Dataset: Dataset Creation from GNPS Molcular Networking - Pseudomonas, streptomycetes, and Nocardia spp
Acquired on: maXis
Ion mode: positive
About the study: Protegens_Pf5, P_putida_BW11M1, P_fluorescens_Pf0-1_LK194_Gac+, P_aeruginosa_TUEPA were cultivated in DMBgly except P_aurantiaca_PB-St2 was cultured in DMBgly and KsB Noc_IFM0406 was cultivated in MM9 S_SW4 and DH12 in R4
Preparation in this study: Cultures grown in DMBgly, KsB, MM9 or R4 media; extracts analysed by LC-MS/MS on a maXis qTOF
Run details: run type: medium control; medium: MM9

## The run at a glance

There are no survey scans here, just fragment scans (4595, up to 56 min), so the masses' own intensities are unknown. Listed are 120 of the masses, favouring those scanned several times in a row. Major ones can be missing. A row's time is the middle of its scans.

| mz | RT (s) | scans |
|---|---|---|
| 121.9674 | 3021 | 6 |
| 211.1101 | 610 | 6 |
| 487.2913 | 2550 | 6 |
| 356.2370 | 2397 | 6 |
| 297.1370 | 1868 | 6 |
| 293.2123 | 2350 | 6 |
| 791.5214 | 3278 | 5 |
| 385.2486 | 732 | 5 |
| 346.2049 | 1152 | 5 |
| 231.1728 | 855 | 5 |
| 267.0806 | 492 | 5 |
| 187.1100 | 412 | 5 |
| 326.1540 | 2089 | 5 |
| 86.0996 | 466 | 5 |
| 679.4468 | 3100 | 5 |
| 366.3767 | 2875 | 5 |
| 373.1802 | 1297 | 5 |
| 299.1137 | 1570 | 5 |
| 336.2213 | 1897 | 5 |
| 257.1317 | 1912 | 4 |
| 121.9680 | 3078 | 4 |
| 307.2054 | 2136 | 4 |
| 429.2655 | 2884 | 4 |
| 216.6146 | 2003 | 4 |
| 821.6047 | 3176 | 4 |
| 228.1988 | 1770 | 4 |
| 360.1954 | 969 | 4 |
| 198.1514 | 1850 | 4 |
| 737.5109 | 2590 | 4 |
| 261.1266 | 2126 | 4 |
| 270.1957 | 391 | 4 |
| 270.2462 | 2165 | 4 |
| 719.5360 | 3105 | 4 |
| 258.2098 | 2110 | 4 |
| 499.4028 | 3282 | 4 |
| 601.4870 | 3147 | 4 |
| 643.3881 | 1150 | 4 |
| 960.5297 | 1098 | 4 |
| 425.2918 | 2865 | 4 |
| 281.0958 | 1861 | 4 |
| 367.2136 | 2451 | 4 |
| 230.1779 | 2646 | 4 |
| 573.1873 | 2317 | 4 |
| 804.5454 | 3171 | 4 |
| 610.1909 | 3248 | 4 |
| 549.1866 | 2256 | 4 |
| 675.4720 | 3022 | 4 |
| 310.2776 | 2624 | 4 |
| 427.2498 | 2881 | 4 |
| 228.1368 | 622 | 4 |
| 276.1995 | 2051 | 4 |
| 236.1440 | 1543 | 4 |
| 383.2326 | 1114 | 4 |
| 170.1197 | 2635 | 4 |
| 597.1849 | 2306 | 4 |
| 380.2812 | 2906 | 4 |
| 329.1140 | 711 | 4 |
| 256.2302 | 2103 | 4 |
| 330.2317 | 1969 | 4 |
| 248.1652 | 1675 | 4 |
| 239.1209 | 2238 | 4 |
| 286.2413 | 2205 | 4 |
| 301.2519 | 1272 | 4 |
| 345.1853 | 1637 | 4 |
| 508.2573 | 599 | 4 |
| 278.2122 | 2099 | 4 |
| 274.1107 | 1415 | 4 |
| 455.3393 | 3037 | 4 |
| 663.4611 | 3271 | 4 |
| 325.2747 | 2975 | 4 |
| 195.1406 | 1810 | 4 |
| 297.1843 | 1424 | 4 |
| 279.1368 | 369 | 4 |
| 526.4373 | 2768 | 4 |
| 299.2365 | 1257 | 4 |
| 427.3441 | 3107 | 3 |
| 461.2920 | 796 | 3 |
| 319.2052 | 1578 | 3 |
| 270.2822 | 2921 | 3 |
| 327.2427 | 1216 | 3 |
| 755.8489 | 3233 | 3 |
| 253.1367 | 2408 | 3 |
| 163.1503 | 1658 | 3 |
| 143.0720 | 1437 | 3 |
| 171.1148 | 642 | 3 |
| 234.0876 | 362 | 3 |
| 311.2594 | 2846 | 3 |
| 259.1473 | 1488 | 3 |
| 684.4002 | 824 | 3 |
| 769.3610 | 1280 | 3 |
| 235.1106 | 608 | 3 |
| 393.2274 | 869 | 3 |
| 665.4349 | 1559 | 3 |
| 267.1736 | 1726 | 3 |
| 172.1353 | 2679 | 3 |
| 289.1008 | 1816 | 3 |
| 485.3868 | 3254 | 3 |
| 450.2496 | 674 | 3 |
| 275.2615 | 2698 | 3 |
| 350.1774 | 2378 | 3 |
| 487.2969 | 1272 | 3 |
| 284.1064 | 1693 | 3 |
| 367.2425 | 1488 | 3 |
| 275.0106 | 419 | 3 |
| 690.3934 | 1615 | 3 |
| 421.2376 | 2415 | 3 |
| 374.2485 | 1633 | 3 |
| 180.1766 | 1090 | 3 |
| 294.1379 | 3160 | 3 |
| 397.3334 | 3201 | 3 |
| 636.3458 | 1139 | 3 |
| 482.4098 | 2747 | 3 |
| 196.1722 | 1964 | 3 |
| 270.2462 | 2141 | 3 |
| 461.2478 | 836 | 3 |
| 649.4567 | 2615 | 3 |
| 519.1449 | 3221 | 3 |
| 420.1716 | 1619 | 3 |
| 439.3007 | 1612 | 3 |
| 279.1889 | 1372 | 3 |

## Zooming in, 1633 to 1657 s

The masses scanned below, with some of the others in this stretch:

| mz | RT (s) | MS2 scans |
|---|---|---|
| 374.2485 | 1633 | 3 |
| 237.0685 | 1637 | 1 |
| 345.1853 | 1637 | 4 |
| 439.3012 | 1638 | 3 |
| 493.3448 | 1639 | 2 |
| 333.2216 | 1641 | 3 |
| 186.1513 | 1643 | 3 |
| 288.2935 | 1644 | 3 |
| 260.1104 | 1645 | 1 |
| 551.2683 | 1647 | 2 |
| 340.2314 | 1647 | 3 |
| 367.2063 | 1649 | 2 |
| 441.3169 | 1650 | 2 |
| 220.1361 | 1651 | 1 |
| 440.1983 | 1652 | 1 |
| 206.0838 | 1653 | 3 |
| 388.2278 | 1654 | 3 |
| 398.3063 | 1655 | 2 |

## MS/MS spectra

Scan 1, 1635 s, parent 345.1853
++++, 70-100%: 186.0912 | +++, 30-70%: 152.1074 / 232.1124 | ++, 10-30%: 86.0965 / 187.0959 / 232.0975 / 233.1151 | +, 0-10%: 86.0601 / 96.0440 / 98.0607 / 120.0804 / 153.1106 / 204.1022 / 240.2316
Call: Ranked ion formulas (unconfirmed): C19H25N2O4+, score 0.09. Small ions: 152.1074 C9H14NO+, 120.0804 C8H10N+, 86.0965 C5H12N+, 86.0601 C4H8NO+.

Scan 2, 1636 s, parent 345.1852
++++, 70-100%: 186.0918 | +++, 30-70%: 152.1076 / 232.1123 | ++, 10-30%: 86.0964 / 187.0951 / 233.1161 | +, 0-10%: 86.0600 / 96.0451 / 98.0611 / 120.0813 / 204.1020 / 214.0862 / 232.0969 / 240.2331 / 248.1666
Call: Tentative composition C19H25N2O4+. This spectrum alone may not be enough to confirm it.
Fragment ions: 86.0600 C4H8NO+; 86.0964 C5H12N+; 96.0451 C5H6NO+; 98.0611 C5H8NO+; 120.0813 C8H10N+; 152.1076 C9H14NO+; 186.0918 C12H12NO+; 204.1020 C12H14NO2+; 214.0862 C13H12NO2+; 232.0969 C13H14NO3+; 232.1123 C17H14N+

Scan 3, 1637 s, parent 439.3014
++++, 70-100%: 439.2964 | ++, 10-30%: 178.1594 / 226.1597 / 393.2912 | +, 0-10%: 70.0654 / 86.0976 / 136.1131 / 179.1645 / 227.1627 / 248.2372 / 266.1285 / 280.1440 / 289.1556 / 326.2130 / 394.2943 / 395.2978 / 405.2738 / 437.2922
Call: Mass differences fit CH2O2 to 393.2912. Small ions: 70.0654 C4H8N+.

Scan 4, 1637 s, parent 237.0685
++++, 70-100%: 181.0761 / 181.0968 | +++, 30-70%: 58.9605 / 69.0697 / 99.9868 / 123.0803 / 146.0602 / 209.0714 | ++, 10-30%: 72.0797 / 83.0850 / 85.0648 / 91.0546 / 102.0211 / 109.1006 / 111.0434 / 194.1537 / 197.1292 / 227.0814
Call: Ion formula C14H9N2O2+; adduct and structure open. Another ion of the same compound would help confirm this. Some main peaks are unassigned, so the spectrum may be mixed.

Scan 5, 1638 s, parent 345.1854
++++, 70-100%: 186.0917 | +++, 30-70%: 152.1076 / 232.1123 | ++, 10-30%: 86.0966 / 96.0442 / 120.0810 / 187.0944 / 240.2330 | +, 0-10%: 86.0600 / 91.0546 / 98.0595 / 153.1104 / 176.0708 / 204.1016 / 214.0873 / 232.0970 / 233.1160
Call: Small ions: 152.1076 C9H14NO+, 120.0810 C8H10N+, 96.0442 C5H6NO+, 86.0966 C5H12N+, 86.0600 C4H8NO+.

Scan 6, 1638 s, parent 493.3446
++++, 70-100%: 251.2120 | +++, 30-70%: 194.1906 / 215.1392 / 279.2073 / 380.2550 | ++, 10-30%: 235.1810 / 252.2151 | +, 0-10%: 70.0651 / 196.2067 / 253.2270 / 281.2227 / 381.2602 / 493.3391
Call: Ranked ion formulas (unconfirmed): C26H45N4O5+, score 0.10.

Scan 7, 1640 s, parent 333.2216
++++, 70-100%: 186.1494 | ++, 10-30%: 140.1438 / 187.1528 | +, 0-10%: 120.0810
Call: Ranked ion formulas (unconfirmed): C19H29N2O3+, score 0.21. Small ions: 140.1438 C9H18N+, 120.0810 C8H10N+.

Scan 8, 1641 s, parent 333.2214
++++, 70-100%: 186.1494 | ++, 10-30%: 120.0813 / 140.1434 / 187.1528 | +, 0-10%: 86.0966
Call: Ranked ion formulas (unconfirmed): C19H29N2O3+, score 0.37. Small ions: 140.1434 C9H18N+, 120.0813 C8H10N+.

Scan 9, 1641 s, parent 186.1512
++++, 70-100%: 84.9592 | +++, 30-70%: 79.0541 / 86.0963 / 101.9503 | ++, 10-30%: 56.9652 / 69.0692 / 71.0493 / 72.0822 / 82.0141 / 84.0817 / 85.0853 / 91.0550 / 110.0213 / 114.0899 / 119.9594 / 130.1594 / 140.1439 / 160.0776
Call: Mass differences fit CH2O2 to 140.1439. Small ions: 140.1439 C9H18N+, 130.1594 C8H20N+.

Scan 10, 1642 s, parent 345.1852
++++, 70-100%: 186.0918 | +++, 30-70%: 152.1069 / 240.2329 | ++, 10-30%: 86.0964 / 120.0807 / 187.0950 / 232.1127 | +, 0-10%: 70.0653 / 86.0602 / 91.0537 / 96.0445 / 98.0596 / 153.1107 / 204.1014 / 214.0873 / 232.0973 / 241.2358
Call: Small ions: 152.1069 C9H14NO+, 120.0807 C8H10N+, 96.0445 C5H6NO+, 86.0964 C5H12N+, 70.0653 C4H8N+.

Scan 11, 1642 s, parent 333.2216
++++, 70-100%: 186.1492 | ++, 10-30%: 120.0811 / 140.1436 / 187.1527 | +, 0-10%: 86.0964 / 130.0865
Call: Ranked ion formulas (unconfirmed): C19H29N2O3+, score 0.39. Small ions: 140.1436 C9H18N+, 120.0811 C8H10N+, 86.0964 C5H12N+.

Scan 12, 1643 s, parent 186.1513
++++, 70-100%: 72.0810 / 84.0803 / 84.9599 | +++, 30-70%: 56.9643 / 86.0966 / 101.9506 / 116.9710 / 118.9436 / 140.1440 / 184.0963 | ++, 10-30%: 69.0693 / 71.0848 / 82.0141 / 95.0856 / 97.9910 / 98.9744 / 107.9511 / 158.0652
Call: Mass differences fit CH2O2 to 140.1440, C3H9NO2 to 95.0856. Small ions: 140.1440 C9H18N+.

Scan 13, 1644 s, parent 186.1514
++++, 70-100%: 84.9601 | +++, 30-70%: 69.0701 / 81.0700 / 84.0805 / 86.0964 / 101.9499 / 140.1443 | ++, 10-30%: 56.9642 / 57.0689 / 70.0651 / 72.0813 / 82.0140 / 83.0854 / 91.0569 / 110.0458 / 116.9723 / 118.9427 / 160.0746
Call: Mass differences fit CH2O2 to 140.1443. Small ions: 72.0813 C4H10N+.

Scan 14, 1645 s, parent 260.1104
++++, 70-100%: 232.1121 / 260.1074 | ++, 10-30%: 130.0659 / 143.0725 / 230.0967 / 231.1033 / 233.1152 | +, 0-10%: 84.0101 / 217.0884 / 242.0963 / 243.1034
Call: Ion C18H14NO+, likely [M+H]+ of C18H13NO; structure open.
Fragment ions: 130.0659 C9H8N+; 143.0725 C10H9N+•; 230.0967 C17H12N+; 232.1121 C17H14N+; 242.0963 C18H12N+; 260.1074 C18H14NO+ precursor

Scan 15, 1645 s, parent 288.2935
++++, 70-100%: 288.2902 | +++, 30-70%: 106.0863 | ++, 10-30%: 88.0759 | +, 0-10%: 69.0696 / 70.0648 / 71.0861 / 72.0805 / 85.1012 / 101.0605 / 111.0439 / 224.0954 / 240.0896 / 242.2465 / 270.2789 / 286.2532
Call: Tentative composition C17H38NO2+.
Fragment ions: 69.0696 C5H9+; 70.0648 C4H8N+; 71.0861 C5H11+; 72.0805 C4H10N+; 85.1012 C6H13+; 88.0759 C4H10NO+; 101.0605 C5H9O2+; 106.0863 C4H12NO2+; 270.2789 C17H36NO+; 288.2902 C17H38NO2+ precursor
Structure candidates for C17H34O2 [M+NH4]+, most likely first: Methyl hexadecanoate, CCCCCCCCCCCCCCCC(=O)OC: 0.22; none of these: 0.78

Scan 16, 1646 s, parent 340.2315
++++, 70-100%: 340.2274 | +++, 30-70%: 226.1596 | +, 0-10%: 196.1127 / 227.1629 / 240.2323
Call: Ranked ion formulas (unconfirmed): C22H30NO2+, score 0.46.

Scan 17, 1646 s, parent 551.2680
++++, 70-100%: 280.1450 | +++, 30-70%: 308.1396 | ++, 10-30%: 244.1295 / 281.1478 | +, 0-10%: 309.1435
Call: Ion C28H35N6O6+, likely [M+H]+ of C28H34N6O6; structure open. Class: Carboxylic acids and derivatives.
Fragment ions: 244.1295 C10H18N3O4+; 280.1450 C17H18N3O+; 308.1396 C18H18N3O2+

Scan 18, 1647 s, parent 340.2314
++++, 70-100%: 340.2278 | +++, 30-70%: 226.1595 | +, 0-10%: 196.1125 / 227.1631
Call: Ranked ion formulas (unconfirmed): C22H30NO2+, score 0.32.

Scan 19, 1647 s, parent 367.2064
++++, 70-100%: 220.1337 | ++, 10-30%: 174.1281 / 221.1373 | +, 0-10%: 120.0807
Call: Ranked ion formulas (unconfirmed): C22H27N2O3+, score 0.16. Small ions: 174.1281 C12H16N+, 120.0807 C8H10N+.

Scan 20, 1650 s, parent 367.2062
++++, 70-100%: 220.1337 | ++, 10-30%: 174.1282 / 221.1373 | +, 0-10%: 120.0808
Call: Ranked ion formulas (unconfirmed): C22H27N2O3+, score 0.26. Small ions: 174.1282 C12H16N+, 120.0808 C8H10N+.

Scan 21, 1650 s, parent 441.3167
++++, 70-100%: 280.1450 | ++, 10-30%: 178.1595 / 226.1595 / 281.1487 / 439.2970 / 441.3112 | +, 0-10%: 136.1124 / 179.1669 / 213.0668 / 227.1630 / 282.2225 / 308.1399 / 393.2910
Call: Ranked ion formulas (unconfirmed): C27H41N2O3+, score 0.13. Small ions: 136.1124 C9H14N+.

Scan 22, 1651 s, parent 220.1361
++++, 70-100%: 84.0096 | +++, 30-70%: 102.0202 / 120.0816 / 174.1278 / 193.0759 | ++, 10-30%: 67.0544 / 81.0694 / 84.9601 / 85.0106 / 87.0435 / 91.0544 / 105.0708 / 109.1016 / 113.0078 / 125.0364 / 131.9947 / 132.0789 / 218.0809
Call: Mass differences fit CH2O2 to 174.1278. Small ions: 87.0435 C4H7O2+.

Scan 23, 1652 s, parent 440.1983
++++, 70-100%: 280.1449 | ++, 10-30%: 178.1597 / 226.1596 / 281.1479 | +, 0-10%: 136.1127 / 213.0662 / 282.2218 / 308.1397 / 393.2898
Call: Ion C22H26N5O5+, likely [M+H]+ of C22H25N5O5; structure open.
Fragment ions: 136.1127 C9H14N+; 178.1597 C12H20N+; 213.0662 C12H9N2O2+; 226.1596 C16H20N+; 280.1449 C17H18N3O+; 308.1397 C18H18N3O2+
Structure candidates for C22H25N5O5 [M+H]+, most likely first: CC(C)CC(NC(=O)c1cc2c(cn1)[nH]c1ccccc12)C(=O)NC(CC(N)=O)C(=O)O (in silico): 0.18; none of these: 0.82

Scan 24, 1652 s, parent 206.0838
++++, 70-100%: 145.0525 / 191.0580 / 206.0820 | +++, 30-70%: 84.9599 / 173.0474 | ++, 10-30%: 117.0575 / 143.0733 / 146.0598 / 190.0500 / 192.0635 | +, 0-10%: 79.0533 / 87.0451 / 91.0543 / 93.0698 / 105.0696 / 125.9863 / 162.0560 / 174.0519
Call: Ion C11H12NO3+, likely [M+H]+ of C11H11NO3; structure open.
Fragment ions: 87.0451 C4H7O2+; 91.0543 C7H7+; 93.0698 C7H9+; 105.0696 C8H9+; 117.0575 C8H7N+•; 143.0733 C10H9N+•; 145.0525 C9H7NO+•; 146.0598 C9H8NO+; 162.0560 C9H8NO2+; 173.0474 C10H7NO2+•; 190.0500 C10H8NO3+; 191.0580 C10H9NO3+•; 206.0820 C11H12NO3+ precursor

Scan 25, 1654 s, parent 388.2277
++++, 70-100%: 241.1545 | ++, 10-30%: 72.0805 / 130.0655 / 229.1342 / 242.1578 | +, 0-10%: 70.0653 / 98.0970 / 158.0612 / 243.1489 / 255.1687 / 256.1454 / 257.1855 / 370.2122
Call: Ranked ion formulas (unconfirmed): C21H30N3O4+, score 0.08. Small ions: 130.0655 C9H8N+, 98.0970 C6H12N+, 72.0805 C4H10N+, 70.0653 C4H8N+.

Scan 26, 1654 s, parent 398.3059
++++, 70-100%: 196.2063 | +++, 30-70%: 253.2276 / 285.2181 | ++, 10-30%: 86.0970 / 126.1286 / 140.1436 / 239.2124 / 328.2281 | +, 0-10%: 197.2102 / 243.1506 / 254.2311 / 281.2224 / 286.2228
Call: Ranked ion formulas (unconfirmed): C21H40N3O4+, score 0.12. Small ions: 140.1436 C9H18N+, 86.0970 C5H12N+.

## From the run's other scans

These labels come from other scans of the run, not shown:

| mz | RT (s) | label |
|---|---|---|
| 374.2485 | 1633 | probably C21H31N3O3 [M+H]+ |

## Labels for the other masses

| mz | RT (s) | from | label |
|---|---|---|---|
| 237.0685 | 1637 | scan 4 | probably C14H9N2O2+ (the spectrum may be mixed) |
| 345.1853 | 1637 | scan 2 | tentatively C19H25N2O4+ |
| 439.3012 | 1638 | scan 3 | unknown |
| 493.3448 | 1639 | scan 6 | unknown |
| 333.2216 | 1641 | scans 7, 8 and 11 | unknown |
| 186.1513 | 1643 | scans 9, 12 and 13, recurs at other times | unknown (perhaps background, or a peak's tail) |
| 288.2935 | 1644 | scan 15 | tentatively C17H38NO2+ |
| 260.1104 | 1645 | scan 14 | probably C18H13NO [M+H]+ |
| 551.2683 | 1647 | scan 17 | probably C28H34N6O6 [M+H]+ |
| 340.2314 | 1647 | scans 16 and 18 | unknown |
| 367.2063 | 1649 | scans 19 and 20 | unknown |
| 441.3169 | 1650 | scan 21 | unknown |
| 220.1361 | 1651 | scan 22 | unknown |
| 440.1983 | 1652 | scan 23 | probably C22H25N5O5 [M+H]+ |
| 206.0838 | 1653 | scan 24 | probably C11H11NO3 [M+H]+ |
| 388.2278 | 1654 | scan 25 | unknown |
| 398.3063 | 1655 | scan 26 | unknown |